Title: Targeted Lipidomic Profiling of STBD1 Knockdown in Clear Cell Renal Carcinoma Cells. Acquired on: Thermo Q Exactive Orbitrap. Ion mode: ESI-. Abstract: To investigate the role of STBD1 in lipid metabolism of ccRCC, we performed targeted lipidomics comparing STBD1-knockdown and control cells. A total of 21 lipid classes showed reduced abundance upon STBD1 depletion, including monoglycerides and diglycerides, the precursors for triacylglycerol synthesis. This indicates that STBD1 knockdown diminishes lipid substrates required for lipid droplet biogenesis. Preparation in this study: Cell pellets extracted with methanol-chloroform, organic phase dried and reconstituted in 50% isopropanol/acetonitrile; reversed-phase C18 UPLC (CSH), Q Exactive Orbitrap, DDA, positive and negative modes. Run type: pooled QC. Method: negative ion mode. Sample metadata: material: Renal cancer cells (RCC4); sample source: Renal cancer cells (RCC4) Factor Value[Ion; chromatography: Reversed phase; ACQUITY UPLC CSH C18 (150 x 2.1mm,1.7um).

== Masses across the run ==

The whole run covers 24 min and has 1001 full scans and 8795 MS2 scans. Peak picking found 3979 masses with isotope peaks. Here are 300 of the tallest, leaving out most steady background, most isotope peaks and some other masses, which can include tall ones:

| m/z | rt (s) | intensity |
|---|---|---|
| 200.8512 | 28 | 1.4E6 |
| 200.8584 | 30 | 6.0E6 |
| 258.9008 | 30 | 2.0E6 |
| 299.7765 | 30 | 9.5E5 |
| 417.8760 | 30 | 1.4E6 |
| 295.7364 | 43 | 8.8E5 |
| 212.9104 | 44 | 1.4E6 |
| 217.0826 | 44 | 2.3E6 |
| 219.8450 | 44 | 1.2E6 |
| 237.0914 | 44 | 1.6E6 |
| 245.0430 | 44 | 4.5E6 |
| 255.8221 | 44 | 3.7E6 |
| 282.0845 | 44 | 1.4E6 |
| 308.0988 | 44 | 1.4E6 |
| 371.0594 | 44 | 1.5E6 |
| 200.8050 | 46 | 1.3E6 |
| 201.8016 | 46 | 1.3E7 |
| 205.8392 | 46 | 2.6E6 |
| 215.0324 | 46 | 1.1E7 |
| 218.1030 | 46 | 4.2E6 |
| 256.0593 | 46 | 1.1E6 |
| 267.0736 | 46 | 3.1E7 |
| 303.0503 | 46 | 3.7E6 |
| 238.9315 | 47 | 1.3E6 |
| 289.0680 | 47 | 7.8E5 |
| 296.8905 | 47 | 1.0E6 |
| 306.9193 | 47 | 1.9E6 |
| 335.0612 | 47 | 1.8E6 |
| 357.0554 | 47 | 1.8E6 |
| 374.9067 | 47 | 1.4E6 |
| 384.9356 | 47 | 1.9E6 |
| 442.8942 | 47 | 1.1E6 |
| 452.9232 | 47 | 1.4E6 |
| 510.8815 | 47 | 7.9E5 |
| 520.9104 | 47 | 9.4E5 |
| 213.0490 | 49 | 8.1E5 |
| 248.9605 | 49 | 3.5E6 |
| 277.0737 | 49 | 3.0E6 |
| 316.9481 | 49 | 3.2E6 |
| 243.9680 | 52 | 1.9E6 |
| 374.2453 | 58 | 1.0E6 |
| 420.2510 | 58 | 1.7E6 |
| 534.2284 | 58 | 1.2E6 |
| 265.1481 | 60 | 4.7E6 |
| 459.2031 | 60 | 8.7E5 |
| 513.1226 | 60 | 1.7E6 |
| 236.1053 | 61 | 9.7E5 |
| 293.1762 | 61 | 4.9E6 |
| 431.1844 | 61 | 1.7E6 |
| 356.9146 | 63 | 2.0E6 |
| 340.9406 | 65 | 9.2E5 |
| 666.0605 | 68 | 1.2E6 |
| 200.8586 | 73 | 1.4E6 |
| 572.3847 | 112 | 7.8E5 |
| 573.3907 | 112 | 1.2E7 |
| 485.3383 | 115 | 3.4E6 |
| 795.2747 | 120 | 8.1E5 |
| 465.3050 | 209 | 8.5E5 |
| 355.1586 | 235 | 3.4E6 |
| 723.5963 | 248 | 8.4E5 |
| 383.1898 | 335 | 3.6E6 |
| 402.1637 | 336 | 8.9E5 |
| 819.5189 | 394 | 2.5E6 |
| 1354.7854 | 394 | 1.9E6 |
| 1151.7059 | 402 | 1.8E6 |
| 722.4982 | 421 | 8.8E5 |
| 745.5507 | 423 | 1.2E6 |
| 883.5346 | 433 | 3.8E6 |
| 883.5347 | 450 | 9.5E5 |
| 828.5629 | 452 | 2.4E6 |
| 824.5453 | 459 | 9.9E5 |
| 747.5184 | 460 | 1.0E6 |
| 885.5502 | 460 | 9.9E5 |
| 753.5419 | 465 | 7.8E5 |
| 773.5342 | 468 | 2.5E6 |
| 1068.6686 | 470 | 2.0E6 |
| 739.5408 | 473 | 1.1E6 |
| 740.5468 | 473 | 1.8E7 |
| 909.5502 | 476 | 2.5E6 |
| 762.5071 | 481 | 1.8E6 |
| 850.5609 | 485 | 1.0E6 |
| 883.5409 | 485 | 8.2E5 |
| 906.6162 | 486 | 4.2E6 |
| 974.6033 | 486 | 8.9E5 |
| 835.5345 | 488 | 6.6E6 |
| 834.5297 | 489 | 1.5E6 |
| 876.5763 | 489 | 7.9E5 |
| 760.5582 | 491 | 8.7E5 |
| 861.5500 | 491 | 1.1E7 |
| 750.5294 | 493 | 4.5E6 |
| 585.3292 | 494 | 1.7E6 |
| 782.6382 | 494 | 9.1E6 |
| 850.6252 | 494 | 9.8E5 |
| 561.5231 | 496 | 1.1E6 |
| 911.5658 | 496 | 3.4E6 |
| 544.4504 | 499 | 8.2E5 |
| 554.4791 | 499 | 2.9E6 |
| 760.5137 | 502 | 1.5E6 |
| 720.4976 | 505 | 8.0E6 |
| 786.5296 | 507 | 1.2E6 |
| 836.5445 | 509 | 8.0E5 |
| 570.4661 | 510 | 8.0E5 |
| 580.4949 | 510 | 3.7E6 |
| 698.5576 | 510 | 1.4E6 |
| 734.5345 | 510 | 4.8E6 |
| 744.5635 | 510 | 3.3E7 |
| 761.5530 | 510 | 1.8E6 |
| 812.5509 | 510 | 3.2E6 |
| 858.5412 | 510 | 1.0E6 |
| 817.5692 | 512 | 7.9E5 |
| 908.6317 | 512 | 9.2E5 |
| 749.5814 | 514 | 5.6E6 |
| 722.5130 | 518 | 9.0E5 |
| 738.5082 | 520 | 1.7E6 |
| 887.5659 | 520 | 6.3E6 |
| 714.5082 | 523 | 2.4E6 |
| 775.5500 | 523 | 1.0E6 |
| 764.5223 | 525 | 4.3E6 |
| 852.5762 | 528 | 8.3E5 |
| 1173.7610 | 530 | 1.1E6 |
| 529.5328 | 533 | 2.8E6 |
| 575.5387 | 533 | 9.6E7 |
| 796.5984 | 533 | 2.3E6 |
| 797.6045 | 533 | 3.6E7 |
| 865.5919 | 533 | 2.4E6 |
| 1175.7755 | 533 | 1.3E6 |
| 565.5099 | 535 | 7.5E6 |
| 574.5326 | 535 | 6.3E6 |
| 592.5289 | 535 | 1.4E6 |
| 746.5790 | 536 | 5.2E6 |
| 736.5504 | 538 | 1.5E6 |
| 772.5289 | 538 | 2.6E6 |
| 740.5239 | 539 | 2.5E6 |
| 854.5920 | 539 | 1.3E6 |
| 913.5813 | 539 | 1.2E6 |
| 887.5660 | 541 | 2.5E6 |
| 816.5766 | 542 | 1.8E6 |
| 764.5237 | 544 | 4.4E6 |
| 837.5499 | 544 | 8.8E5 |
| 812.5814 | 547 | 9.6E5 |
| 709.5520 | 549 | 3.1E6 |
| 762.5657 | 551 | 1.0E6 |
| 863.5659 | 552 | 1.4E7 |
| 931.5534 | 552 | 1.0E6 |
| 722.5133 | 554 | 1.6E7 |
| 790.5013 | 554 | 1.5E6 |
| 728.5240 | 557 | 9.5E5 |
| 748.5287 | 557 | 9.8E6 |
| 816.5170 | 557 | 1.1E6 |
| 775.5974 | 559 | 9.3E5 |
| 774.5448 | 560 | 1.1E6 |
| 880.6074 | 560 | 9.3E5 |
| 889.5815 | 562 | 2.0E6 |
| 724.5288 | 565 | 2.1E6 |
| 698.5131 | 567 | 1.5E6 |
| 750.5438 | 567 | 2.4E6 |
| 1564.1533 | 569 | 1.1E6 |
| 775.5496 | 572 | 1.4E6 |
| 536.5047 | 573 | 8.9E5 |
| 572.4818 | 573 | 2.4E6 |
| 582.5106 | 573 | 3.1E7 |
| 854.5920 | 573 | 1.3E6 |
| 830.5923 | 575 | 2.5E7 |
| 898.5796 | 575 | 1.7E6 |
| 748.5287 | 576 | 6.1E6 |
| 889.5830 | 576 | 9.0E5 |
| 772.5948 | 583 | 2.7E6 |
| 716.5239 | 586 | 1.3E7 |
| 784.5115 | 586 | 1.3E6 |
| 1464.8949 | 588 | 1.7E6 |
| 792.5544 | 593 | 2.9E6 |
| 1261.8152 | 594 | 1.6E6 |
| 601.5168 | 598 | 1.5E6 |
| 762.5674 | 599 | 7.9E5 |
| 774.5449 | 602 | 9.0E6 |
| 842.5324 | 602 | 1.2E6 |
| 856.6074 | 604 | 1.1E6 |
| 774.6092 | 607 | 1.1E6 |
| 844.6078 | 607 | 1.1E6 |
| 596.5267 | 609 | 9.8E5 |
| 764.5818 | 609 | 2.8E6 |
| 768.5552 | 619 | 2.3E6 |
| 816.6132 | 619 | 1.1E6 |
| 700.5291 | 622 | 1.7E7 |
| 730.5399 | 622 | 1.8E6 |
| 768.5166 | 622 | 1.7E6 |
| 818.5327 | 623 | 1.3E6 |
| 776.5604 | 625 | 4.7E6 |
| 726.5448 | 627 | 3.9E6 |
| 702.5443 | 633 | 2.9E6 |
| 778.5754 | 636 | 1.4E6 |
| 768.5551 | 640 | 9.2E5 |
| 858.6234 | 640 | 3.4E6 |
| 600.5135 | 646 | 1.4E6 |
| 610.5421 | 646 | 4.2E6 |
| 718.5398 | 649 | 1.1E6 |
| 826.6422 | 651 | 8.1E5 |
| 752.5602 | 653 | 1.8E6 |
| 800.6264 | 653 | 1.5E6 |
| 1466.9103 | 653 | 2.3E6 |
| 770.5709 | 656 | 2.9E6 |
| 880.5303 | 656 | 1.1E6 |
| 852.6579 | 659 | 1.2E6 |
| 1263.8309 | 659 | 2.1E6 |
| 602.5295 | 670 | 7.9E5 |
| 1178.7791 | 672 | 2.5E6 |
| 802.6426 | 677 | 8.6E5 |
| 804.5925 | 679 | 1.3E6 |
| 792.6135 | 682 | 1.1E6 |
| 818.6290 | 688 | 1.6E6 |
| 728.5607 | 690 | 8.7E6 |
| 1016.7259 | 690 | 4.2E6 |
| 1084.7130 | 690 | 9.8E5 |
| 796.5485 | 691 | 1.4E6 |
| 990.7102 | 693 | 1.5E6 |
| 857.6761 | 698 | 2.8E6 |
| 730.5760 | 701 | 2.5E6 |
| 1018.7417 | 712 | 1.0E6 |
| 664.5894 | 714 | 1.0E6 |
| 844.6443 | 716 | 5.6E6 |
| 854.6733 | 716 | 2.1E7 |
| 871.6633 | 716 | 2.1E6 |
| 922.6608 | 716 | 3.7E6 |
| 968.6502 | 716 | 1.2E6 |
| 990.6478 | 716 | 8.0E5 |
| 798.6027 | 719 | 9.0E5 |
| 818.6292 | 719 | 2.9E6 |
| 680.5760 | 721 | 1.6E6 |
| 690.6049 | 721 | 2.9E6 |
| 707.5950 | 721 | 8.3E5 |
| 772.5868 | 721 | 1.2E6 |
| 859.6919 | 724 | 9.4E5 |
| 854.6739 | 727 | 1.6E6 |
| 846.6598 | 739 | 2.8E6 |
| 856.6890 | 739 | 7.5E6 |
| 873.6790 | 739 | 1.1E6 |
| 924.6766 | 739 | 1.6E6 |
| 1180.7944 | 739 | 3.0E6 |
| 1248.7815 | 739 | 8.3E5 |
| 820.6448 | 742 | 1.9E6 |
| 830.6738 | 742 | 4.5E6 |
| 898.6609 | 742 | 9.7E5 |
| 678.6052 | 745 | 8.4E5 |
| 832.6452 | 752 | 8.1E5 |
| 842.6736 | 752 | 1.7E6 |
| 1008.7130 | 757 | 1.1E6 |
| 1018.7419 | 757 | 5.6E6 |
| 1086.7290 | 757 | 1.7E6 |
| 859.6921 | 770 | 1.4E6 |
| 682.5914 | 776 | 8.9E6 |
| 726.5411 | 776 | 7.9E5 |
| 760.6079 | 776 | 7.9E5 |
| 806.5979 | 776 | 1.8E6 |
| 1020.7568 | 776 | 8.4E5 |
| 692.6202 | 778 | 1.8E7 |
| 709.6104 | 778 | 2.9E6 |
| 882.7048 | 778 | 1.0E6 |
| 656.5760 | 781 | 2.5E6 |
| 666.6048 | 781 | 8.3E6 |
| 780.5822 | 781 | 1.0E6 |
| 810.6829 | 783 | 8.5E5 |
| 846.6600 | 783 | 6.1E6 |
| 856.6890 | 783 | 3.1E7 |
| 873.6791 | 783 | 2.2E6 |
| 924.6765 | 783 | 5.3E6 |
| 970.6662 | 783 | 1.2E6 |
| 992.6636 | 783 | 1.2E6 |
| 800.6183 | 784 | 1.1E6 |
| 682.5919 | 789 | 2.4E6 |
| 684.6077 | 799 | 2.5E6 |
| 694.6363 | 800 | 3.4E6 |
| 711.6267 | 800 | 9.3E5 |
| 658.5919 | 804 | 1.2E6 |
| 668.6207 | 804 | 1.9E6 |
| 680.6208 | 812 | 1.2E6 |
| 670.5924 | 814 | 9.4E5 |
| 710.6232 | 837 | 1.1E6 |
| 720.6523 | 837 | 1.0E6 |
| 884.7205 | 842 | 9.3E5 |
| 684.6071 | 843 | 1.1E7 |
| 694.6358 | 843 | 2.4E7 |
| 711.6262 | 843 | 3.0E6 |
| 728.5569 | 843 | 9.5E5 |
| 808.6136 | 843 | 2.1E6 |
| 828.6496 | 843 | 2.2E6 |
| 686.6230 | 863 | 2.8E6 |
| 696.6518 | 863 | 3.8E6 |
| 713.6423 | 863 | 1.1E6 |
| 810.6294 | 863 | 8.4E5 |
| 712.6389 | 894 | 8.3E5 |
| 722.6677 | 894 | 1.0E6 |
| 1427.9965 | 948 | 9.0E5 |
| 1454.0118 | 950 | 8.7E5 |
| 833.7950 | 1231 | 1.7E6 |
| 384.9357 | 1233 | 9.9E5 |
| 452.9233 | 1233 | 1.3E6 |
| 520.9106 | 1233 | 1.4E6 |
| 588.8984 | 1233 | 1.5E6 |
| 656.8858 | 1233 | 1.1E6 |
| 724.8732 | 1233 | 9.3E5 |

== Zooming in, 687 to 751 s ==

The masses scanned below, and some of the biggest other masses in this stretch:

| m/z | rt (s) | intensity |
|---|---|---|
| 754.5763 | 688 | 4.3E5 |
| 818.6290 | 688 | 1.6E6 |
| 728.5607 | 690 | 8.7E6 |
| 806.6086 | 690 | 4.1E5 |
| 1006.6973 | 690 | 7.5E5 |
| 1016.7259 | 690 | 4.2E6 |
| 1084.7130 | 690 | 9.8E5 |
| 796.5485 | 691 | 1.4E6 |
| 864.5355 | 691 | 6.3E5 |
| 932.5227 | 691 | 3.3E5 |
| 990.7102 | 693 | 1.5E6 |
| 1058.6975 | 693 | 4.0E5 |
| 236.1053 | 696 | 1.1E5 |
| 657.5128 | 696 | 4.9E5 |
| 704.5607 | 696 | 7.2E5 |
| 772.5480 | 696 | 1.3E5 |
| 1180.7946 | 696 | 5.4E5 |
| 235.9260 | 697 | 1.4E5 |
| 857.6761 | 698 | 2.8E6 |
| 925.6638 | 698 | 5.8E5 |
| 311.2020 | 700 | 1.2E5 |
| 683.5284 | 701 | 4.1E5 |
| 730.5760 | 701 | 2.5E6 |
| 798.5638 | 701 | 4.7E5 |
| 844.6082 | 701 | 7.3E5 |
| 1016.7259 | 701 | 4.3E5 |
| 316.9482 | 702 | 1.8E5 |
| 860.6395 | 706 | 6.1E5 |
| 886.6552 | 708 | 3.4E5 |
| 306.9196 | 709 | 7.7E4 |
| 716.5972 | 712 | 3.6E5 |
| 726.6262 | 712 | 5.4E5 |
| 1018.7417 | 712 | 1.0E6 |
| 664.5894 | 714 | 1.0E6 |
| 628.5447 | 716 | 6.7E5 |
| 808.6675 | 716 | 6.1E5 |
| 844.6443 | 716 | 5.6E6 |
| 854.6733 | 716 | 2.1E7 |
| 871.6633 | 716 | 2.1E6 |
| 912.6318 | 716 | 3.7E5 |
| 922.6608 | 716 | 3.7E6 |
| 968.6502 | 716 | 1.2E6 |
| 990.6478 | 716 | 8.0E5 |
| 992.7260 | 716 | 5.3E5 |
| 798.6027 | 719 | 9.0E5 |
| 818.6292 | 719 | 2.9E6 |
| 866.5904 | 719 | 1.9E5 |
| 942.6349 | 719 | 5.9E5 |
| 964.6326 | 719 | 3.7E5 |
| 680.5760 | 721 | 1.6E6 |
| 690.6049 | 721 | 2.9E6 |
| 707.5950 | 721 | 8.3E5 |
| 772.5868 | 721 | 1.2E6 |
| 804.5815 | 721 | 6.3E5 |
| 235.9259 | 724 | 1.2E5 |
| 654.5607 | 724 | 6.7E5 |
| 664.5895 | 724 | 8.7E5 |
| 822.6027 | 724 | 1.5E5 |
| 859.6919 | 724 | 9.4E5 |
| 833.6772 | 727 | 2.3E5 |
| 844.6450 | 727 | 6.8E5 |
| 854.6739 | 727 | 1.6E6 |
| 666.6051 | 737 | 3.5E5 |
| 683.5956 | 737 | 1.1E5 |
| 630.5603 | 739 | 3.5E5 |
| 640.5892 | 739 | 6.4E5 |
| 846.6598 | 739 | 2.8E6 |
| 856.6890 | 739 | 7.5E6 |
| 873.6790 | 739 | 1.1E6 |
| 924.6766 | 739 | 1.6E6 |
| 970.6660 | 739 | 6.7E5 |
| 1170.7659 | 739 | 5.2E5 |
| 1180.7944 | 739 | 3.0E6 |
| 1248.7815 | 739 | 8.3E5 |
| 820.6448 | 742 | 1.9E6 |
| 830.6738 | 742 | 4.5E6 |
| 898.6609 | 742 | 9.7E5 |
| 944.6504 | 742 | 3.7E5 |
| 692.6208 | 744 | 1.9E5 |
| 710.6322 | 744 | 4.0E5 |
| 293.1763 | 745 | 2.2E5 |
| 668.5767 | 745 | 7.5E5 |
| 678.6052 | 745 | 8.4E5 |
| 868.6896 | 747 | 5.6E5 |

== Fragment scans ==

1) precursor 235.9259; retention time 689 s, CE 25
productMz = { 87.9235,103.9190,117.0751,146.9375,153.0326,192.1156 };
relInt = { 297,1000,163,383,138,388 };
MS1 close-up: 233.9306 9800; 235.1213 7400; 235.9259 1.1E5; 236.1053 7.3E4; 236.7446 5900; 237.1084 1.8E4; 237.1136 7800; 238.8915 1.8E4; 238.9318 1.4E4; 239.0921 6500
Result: Likely inorganic or metal-containing ion.

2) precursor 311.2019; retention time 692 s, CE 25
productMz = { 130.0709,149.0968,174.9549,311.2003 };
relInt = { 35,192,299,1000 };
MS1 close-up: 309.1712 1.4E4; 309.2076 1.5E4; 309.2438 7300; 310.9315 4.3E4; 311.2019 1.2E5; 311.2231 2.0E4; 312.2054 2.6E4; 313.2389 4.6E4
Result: Ion formula probably C21H27O2-.

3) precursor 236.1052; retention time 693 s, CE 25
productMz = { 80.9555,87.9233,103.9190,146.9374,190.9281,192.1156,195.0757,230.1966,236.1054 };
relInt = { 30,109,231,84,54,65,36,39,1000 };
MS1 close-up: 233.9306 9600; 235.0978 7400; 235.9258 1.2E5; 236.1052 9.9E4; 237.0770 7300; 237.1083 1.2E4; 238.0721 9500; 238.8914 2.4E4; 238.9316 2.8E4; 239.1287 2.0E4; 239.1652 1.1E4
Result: Likely inorganic or metal-containing ion. The spectrum may be mixed.

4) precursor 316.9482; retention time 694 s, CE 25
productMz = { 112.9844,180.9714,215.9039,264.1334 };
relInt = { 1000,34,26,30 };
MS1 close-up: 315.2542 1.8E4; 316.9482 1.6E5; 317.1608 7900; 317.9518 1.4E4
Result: Likely inorganic or metal-containing ion.

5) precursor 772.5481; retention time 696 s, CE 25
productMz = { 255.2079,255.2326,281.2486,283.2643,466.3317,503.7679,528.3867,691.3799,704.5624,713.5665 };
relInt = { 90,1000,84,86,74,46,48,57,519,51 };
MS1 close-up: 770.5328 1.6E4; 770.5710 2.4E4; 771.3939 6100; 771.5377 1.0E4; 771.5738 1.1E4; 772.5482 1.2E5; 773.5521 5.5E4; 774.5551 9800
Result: Ion formula probably C40H80NNaO9P-. This ion alone may not settle the call.
Annotated peaks:
283.2643 C18H35O2-
281.2486 C18H33O2-
255.2326 C16H31O2-

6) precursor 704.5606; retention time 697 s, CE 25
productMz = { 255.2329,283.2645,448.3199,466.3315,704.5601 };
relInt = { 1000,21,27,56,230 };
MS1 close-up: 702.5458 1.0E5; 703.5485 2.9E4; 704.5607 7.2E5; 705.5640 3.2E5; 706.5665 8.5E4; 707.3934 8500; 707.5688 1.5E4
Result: Likely formula C39H80NO7P ([M-H]-, ion C39H79NO7P-). Likely class: Glycerophospholipids.
Annotated peaks:
704.5601 C39H79NO7P- precursor
466.3315 C23H49NO6P-
255.2329 C16H31O2-

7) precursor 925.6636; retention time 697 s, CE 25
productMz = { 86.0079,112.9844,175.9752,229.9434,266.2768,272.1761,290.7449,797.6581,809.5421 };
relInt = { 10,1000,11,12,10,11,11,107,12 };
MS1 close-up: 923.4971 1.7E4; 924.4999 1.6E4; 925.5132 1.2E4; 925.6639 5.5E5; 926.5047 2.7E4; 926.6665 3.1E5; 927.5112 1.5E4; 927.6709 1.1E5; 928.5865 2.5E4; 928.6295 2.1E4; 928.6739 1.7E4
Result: Ion formula C49H95N2NaO10P-; adduct and structure open. This ion alone may not settle the call.

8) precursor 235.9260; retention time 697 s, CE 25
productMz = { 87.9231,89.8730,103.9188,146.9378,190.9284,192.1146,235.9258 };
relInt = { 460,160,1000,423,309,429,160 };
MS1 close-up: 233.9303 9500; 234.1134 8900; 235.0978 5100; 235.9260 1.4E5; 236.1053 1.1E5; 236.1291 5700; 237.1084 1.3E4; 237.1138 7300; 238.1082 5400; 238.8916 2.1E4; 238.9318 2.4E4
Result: Likely inorganic or metal-containing ion.

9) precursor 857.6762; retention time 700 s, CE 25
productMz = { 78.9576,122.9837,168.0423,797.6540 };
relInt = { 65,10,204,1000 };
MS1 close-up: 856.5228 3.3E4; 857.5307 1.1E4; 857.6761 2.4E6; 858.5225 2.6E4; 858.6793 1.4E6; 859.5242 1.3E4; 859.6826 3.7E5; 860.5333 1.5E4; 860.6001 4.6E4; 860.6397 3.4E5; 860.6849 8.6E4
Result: Lipid SM 42:2;O2 (C47H93N2O6P, [M+HCOO]-); chains and positions are not fixed.
Annotated peaks:
797.6540 C46H90N2O6P- (C2H4O2 lost)
168.0423 C4H11NO4P-

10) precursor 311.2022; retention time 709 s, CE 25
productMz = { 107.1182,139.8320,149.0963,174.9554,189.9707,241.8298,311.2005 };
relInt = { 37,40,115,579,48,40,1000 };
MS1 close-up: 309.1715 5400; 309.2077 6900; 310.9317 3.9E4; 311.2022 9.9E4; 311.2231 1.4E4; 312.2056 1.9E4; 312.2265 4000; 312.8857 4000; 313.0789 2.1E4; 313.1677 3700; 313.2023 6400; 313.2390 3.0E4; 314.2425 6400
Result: Ion formula probably C21H27O2-. This scan alone may not settle the call.

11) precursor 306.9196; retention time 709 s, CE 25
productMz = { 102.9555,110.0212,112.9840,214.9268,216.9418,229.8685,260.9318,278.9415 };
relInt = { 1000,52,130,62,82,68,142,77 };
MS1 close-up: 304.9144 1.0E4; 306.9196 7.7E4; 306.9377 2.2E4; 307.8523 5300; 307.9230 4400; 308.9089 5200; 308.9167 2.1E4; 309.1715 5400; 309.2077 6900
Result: Likely inorganic or metal-containing ion.

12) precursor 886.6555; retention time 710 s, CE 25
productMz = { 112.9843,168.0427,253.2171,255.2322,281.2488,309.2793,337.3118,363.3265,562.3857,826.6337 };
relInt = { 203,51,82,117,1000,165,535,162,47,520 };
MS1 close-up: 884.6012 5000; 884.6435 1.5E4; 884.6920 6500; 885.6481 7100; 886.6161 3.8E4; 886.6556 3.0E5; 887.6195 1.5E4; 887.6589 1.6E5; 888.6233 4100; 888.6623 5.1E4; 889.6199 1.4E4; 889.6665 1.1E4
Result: Lipid: PC 18:1_22:1 (C48H92NO8P, [M+HCOO]-).
Annotated peaks:
826.6337 C47H89NO8P- (C2H4O2 lost)
363.3265 C24H43O2-
337.3118 C22H41O2-
309.2793 C20H37O2-
281.2488 C18H33O2-
255.2322 C16H31O2-
253.2171 C16H29O2-
168.0427 C4H11NO4P-

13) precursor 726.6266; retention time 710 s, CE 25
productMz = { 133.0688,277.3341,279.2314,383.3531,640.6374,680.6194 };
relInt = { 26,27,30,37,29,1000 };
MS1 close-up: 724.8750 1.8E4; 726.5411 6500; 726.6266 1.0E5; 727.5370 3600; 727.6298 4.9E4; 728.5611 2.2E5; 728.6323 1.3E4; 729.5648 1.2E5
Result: Ion formula C43H84NO7-; adduct and structure open. Likely class: Sphingolipids.
Annotated peaks:
680.6194 C42H82NO5- (CH2O2 lost)

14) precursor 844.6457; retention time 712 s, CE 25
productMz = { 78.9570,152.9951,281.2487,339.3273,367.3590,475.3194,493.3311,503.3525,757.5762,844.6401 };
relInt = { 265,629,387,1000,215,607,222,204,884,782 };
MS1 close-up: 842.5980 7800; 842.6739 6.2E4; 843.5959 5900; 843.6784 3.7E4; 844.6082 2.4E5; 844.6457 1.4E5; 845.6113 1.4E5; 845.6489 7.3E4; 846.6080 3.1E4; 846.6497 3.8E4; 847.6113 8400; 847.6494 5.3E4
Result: Tentatively the lipid HexCer 42:2;O2 (C48H91NO8, [M+Cl]-). This ion alone may not settle the call. The spectrum may be mixed.
Annotated peaks:
844.6401 C48H91ClNO8- precursor
757.5762 C44H82ClO7- (C4H9NO lost)
493.3311 C26H50ClO6-
475.3194 C26H48ClO5-
367.3590 C24H47O2-
339.3273 C22H43O2-
281.2487 C18H33O2-
152.9951 C4H6ClO4-

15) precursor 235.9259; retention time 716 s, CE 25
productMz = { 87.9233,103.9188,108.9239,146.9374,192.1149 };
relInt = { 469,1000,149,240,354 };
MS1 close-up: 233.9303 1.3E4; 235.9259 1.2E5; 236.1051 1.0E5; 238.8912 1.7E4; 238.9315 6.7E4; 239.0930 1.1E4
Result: Likely inorganic or metal-containing ion.

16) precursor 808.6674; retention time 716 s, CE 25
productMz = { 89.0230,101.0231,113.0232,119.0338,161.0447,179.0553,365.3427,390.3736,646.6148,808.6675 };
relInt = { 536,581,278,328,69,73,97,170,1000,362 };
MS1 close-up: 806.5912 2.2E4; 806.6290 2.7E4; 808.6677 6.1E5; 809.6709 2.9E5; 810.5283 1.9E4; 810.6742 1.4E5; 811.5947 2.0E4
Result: Elutes with scan 14, and the two masses fit one molecule, C48H91NO8, as [M+Cl]- there and [M-H]- here. Lipid HexCer 42:2;O2 (C48H91NO8, [M-H]-); chains and positions are not fixed.

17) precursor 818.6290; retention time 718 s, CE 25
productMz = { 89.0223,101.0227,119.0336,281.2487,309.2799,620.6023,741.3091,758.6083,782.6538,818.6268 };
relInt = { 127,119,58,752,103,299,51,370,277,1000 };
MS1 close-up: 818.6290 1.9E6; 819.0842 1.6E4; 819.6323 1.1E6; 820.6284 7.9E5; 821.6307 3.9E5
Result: Tentatively the lipid HexCer 40:1;O2 (C46H89NO8, [M+Cl]-).
Annotated peaks:
818.6268 C46H89ClNO8- precursor
758.6083 C44H85ClNO6- (C2H4O2 lost)
309.2799 C20H37O2-
281.2487 C18H33O2-

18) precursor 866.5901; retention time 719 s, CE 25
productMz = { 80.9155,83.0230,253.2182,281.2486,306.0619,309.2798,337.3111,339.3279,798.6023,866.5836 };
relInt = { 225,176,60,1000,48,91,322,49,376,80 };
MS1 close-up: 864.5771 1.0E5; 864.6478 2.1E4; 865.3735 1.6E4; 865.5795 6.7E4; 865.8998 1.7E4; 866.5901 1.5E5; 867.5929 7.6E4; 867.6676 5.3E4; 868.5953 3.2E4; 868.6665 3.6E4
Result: Tentatively the lipid PE 40:2 (C45H86NO8P, [M-H+HCOONa]-). This ion alone may not settle the call.
Annotated peaks:
866.5836 C46H86NNaO10P- precursor
798.6023 C45H85NO8P- (CHNaO2 lost)
337.3111 C22H41O2-
309.2798 C20H37O2-
306.0619 C14H12NO7-
281.2486 C18H33O2-
253.2182 C16H29O2-

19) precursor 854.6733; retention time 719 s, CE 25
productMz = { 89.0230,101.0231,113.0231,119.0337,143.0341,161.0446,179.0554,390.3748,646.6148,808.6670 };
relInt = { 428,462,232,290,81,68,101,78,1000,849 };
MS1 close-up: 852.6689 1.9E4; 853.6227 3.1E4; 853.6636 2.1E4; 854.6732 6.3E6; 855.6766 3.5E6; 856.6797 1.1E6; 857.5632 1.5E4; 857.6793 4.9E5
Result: Comes out with scan 16, and together they fit one molecule, C48H91NO8, as [M-H]- there and [M+HCOO]- here. That would make the ion C49H92NO10-.
Annotated peaks:
808.6670 C48H90NO8- (CH2O2 lost)
646.6148 C42H80NO3-
390.3748 C26H48NO-
179.0554 C6H11O6-
161.0446 C6H9O5-
143.0341 C6H7O4-

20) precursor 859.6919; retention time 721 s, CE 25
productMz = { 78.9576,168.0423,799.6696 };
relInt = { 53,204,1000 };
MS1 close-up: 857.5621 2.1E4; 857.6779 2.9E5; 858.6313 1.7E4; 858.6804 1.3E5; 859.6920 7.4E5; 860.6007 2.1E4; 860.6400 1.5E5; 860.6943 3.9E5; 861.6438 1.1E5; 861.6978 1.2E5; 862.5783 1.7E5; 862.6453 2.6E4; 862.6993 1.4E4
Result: Ion formula C48H96N2O8P-; adduct and structure open.
Annotated peaks:
799.6696 C46H92N2O6P- (C2H4O2 lost)
168.0423 C4H11NO4P-

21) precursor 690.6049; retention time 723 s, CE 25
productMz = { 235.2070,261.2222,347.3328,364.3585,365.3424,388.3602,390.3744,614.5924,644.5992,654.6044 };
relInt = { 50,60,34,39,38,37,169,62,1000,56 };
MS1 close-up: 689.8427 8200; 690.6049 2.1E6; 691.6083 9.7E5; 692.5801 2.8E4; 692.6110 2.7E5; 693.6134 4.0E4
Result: Ion formula C43H80NO5-; adduct and structure open.
Annotated peaks:
644.5992 C42H78NO3- (CH2O2 lost)
390.3744 C26H48NO-
261.2222 C18H29O-
235.2070 C16H27O-

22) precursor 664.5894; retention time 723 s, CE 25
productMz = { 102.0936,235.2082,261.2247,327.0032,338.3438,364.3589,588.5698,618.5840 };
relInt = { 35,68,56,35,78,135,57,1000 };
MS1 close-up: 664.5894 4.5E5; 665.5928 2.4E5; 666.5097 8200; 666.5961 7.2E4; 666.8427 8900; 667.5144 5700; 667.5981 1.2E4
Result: Ion formula C41H78NO5-; adduct and structure open. Likely class: Fatty Acyls.
Annotated peaks:
618.5840 C40H76NO3- (CH2O2 lost)
364.3589 C24H46NO-

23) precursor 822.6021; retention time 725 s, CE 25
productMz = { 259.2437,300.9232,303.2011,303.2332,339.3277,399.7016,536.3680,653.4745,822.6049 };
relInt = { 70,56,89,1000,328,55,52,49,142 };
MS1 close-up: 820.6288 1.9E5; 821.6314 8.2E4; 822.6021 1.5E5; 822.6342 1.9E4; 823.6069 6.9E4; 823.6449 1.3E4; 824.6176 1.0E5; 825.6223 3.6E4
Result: Likely formula C47H86NO8P ([M-H]-, ion C47H85NO8P-). Likely class: Glycerophospholipids.
Annotated peaks:
822.6049 C47H85NO8P- precursor
339.3277 C22H43O2-
303.2332 C20H31O2-
259.2437 C19H31-

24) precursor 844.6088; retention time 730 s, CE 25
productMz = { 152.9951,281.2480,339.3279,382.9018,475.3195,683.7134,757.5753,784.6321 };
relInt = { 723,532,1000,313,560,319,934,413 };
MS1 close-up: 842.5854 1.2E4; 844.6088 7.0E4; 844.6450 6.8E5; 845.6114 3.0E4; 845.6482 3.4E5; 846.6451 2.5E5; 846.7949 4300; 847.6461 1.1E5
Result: Ion formula C46H87NO10P-; adduct and structure open. Likely class: Glycerophospholipids. The spectrum may be mixed.
Annotated peaks:
757.5753 C43H82O8P- (C3H5NO2 lost)
475.3195 C25H48O6P-
281.2480 C18H33O2-
152.9951 C3H6O5P-

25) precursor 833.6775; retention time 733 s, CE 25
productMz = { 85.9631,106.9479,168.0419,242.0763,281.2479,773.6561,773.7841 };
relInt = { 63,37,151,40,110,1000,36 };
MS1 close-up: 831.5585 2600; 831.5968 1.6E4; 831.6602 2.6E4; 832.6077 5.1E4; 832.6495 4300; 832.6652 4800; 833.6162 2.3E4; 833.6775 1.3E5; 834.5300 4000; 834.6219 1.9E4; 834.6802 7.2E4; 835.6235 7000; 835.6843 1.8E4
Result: Fragments are those of a sphingomyelin. Mass fits SM 40:0;O2, C45H93N2O6P, as [M+HCOO]-.
Annotated peaks:
773.6561 C44H90N2O6P- (C2H4O2 lost)
281.2479 C18H33O2-
168.0419 C8H8O4-•

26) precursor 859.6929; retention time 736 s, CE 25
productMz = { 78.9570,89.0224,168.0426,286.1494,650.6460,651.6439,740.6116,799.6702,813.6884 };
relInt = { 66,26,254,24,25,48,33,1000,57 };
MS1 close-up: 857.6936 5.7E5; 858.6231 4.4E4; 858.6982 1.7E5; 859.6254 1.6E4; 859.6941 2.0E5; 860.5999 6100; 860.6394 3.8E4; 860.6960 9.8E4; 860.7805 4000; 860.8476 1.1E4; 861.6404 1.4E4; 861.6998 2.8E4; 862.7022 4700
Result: Fragments are those of a sphingomyelin. Mass fits SM 42:1;O2, C47H95N2O6P, as [M+HCOO]-.
Annotated peaks:
799.6702 C46H92N2O6P- (C2H4O2 lost)
651.6439 C46H83O-
168.0426 C4H11NO4P-

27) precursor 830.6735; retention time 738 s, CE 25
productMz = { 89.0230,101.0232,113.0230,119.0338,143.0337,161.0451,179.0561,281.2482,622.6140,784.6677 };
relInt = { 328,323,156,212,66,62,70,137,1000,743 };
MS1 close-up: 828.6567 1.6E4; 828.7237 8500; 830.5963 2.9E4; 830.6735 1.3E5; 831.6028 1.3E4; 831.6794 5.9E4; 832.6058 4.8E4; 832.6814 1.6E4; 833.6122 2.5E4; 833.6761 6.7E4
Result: Ion formula C47H92NO10-; adduct and structure open. Likely class: Sphingolipids.
Annotated peaks:
784.6677 C46H90NO8- (CH2O2 lost)
622.6140 C40H80NO3-
281.2482 C18H33O2-
179.0561 C6H11O6-
161.0451 C6H9O5-

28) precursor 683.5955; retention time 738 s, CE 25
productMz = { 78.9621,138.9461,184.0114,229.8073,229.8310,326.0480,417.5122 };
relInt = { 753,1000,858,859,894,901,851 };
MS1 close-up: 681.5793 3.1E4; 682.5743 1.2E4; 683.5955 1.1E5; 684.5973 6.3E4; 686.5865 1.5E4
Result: Likely inorganic or metal-containing ion.

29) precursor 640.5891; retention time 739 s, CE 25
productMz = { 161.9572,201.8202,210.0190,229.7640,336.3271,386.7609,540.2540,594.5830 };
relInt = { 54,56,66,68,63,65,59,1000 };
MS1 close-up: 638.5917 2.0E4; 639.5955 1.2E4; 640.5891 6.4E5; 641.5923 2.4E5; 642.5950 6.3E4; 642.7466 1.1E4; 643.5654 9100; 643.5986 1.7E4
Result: Ion formula C39H78NO5-; adduct and structure open. Likely class: Sphingolipids.
Annotated peaks:
594.5830 C38H76NO3- (CH2O2 lost)
336.3271 C22H42NO-

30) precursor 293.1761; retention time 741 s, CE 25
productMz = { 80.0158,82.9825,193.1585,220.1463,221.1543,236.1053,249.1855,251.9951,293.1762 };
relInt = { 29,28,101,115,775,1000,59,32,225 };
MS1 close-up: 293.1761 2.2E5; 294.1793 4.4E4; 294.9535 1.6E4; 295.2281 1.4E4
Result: Ion formula C17H25O4-; adduct and structure open.
Annotated peaks:
293.1762 C17H25O4- precursor
249.1855 C16H25O2- (CO2 lost)
236.1053 C13H16O4-•
221.1543 C14H21O2- (C3H4O2 lost)
220.1463 C14H20O2-•

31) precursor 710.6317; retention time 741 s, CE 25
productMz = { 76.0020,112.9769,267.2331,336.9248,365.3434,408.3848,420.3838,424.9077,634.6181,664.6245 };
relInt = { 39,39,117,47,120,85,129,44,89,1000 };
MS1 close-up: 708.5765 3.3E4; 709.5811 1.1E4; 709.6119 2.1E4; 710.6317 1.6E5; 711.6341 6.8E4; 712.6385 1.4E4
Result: Ion formula C43H84NO6-; adduct and structure open. Likely class: Sphingolipids.
Annotated peaks:
664.6245 C42H82NO4- (CH2O2 lost)
420.3838 C27H50NO2-
408.3848 C26H50NO2-
365.3434 C24H45O2-
267.2331 C17H31O2-

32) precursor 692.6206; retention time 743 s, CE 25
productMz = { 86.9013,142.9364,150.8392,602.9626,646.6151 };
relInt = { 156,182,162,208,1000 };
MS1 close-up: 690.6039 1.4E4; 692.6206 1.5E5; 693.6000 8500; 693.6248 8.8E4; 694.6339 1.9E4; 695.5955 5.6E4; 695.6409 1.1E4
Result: Ion formula C43H82NO5-; adduct and structure open. Likely class: Sphingolipids.
Annotated peaks:
646.6151 C42H80NO3- (CH2O2 lost)

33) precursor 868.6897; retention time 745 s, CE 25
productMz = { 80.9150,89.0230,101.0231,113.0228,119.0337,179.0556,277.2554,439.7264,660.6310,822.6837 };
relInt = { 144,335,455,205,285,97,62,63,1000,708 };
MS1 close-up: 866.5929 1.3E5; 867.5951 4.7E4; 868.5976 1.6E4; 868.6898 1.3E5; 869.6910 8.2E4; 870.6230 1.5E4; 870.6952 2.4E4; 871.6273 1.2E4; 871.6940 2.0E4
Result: Ion formula C50H94NO10-; adduct and structure open.
Annotated peaks:
822.6837 C49H92NO8- (CH2O2 lost)
660.6310 C43H82NO3-
179.0556 C6H11O6-

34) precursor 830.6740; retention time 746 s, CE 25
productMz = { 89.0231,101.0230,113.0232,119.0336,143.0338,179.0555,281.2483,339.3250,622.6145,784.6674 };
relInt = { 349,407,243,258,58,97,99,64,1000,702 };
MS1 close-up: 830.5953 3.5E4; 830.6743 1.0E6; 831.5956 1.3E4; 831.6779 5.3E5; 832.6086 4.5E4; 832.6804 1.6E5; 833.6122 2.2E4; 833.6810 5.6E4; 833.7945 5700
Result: Ion formula C47H92NO10-; adduct and structure open. Likely class: Sphingolipids.
Annotated peaks:
784.6674 C46H90NO8- (CH2O2 lost)
622.6145 C40H80NO3-
281.2483 C18H33O2-
179.0555 C6H11O6-

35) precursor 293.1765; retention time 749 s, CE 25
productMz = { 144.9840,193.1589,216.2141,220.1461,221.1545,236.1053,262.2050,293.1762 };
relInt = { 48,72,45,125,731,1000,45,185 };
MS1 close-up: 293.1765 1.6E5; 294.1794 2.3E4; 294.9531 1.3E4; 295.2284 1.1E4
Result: Likely formula C17H26O4 ([M-H]-, ion C17H25O4-).
Annotated peaks:
293.1762 C17H25O4- precursor
236.1053 C13H16O4-•
221.1545 C14H21O2- (C3H4O2 lost)
220.1461 C14H20O2-•
193.1589 C13H21O-
Candidates for C17H26O4 [M-H]-, with the chance of each:
CC(C)(C)C1=CC(O)(CCC(=O)O)C=C(C(C)(C)C)C1=O 0.37
CCOC(=O)C1=CC(O)(C(C)(C)C)C(=O)C(C(C)(C)C)=C1 0.04
(3,5-ditert-butyl-4-hydroxyphenyl) 3-hydroxypropanoate, CC(C)(C)c1cc(OC(=O)CCO)cc(C(C)(C)C)c1O 0.04
not listed 0.55

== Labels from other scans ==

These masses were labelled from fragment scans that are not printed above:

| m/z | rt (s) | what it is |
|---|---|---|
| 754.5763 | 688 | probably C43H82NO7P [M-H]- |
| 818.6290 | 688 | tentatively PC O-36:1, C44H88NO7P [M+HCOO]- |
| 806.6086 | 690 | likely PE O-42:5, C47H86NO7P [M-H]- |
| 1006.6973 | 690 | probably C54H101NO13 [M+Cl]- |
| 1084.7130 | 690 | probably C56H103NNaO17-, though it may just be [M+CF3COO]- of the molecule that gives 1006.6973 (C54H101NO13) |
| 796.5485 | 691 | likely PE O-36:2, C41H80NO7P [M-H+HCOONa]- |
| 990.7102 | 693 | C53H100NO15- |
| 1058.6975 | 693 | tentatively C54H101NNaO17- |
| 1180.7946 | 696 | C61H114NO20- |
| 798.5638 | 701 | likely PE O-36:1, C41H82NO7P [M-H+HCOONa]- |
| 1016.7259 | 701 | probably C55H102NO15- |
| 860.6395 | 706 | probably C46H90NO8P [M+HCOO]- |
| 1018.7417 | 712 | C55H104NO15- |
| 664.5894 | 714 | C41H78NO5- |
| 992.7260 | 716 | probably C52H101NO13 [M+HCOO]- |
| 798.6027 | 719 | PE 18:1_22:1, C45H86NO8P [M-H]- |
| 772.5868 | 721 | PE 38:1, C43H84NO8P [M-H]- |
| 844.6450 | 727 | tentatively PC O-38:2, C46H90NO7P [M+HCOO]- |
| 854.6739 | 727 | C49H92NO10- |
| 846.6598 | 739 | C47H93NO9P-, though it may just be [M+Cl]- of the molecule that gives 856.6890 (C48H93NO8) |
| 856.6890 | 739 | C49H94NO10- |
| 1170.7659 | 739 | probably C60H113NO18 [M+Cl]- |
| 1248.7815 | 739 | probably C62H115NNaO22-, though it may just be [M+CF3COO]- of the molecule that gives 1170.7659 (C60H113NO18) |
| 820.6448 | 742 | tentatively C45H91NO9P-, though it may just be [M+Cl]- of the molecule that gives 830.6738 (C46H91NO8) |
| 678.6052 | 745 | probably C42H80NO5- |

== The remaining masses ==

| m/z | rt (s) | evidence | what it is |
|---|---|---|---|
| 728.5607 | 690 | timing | probably [M-H]- of the molecule that gives 796.5485 (likely PE O-36:2) |
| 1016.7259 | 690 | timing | probably [M+HCOO]- of the molecule that gives 1006.6973 (C54H101NO13) |
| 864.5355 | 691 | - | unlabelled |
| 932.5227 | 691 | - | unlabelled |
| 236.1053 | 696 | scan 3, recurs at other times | probably an inorganic or metal-containing ion (perhaps background, or a peak's tail) |
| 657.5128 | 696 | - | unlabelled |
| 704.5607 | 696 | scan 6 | probably C39H80NO7P [M-H]- |
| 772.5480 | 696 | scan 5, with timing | probably [M-H+HCOONa]- of the molecule that gives 704.5607 (C39H80NO7P) |
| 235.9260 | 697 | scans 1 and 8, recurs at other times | probably an inorganic or metal-containing ion (perhaps background, or a peak's tail) |
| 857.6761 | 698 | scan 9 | SM 42:2;O2, C47H93N2O6P [M+HCOO]- |
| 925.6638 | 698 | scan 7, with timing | probably [M+HCOO+HCOONa]- of the molecule that gives 857.6761 (SM 42:2;O2) |
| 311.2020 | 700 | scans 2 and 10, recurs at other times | tentatively C21H27O2- (perhaps background, or a peak's tail) |
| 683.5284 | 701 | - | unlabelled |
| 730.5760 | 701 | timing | probably [M-H]- of the molecule that gives 798.5638 (likely PE O-36:1) |
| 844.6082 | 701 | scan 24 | C46H87NO10P- (the spectrum may be mixed) |
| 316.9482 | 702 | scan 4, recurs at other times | probably an inorganic or metal-containing ion (perhaps background, or a peak's tail) |
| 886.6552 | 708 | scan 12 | PC 18:1_22:1, C48H92NO8P [M+HCOO]- |
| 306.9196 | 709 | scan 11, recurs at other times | probably an inorganic or metal-containing ion (perhaps background, or a peak's tail) |
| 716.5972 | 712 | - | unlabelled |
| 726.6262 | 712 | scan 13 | C43H84NO7- |
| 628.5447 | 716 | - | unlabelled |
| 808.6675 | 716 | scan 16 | likely HexCer 42:2;O2, C48H91NO8 [M-H]- |
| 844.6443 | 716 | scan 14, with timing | probably [M+Cl]- of the molecule that gives 808.6675 (likely HexCer 42:2;O2) |
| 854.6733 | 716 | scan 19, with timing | probably [M+HCOO]- of the molecule that gives 808.6675 (likely HexCer 42:2;O2) |
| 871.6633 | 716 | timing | probably [M+NO3]- of the molecule that gives 808.6675 (likely HexCer 42:2;O2) |
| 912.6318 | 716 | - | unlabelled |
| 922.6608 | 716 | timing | probably [M+CF3COO]- of the molecule that gives 808.6675 (likely HexCer 42:2;O2) |
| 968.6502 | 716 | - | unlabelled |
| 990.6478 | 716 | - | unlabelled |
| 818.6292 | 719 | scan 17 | tentatively HexCer 40:1;O2, C46H89NO8 [M+Cl]- |
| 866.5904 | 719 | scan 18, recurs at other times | tentatively PE 40:2, C45H86NO8P [M-H+HCOONa]- (perhaps background, or a peak's tail) |
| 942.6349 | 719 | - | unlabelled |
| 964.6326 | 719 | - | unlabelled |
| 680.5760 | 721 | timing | probably [M+Cl]- of the molecule that gives 690.6049 (C42H79NO3) |
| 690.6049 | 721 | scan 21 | C43H80NO5-, which with 680.5760 and 707.5950 fits [M+HCOO]- of C42H79NO3 |
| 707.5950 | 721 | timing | probably [M+NO3]- of the molecule that gives 690.6049 (C42H79NO3) |
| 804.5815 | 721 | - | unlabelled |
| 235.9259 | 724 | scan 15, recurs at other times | probably an inorganic or metal-containing ion (perhaps background, or a peak's tail) |
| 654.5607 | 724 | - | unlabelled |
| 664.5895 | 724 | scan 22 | C41H78NO5- |
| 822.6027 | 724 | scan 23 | probably C47H86NO8P [M-H]- |
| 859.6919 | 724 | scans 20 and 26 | SM 42:1;O2, C47H95N2O6P [M+HCOO]- |
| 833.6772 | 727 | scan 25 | SM 40:0;O2, C45H93N2O6P [M+HCOO]- |
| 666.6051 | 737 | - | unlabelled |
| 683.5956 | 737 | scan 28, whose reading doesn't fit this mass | unlabelled |
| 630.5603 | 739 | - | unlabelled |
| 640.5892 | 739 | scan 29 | C39H78NO5- |
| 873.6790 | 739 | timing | probably [M+NO3]- of the molecule that gives 856.6890 (C48H93NO8) |
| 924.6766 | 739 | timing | probably [M+HCOO+HCOONa]- of the molecule that gives 856.6890 (C48H93NO8) |
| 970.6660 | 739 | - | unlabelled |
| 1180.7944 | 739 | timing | probably [M+HCOO]- of the molecule that gives 1170.7659 (C60H113NO18) |
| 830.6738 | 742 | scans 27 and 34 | C47H92NO10-, which with 898.6609 fits [M+HCOO]- of C46H91NO8 |
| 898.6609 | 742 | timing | probably [M+HCOO+HCOONa]- of the molecule that gives 830.6738 (C46H91NO8) |
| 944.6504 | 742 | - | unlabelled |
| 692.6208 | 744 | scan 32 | C43H82NO5- |
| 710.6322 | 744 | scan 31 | C43H84NO6- |
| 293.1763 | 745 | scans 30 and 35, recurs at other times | probably C17H26O4 [M-H]- (perhaps background, or a peak's tail) |
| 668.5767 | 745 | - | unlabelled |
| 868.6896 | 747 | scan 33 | C50H94NO10- |

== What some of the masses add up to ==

- At 690 s, 2 masses probably come from one molecule, C54H101NO13: 1006.6973 [M+Cl]- and 1016.7259 [M+HCOO]-.
- At 691 s, 2 masses probably come from one molecule, likely PE O-36:2 (C41H80NO7P): 796.5485 [M-H+HCOONa]- and 728.5607 [M-H]-.
- At 696 s, 2 masses probably come from one molecule, C39H80NO7P: 704.5607 [M-H]- and 772.5480 [M-H+HCOONa]-.
- At 698 s, 2 masses probably come from one molecule, SM 42:2;O2 (C47H93N2O6P): 857.6761 [M+HCOO]- and 925.6638 [M+HCOO+HCOONa]-.
- At 701 s, 2 masses probably come from one molecule, likely PE O-36:1 (C41H82NO7P): 798.5638 [M-H+HCOONa]- and 730.5760 [M-H]-.
- At 716 s, 5 masses probably come from one molecule, likely HexCer 42:2;O2 (C48H91NO8): 808.6675 [M-H]-, 854.6733 [M+HCOO]-, 844.6443 [M+Cl]-, 871.6633 [M+NO3]- and 922.6608 [M+CF3COO]-.
- At 721 s, 3 masses probably come from one molecule, C42H79NO3: 690.6049 [M+HCOO]-, 680.5760 [M+Cl]- and 707.5950 [M+NO3]-.
- At 739 s, 2 masses probably come from one molecule, C60H113NO18: 1170.7659 [M+Cl]- and 1180.7944 [M+HCOO]-.
- At 739 s, 3 masses probably come from one molecule, C48H93NO8: 856.6890 [M+HCOO]-, 873.6790 [M+NO3]- and 924.6766 [M+HCOO+HCOONa]-.
- At 742 s, 2 masses probably come from one molecule, C46H91NO8: 830.6738 [M+HCOO]- and 898.6609 [M+HCOO+HCOONa]-.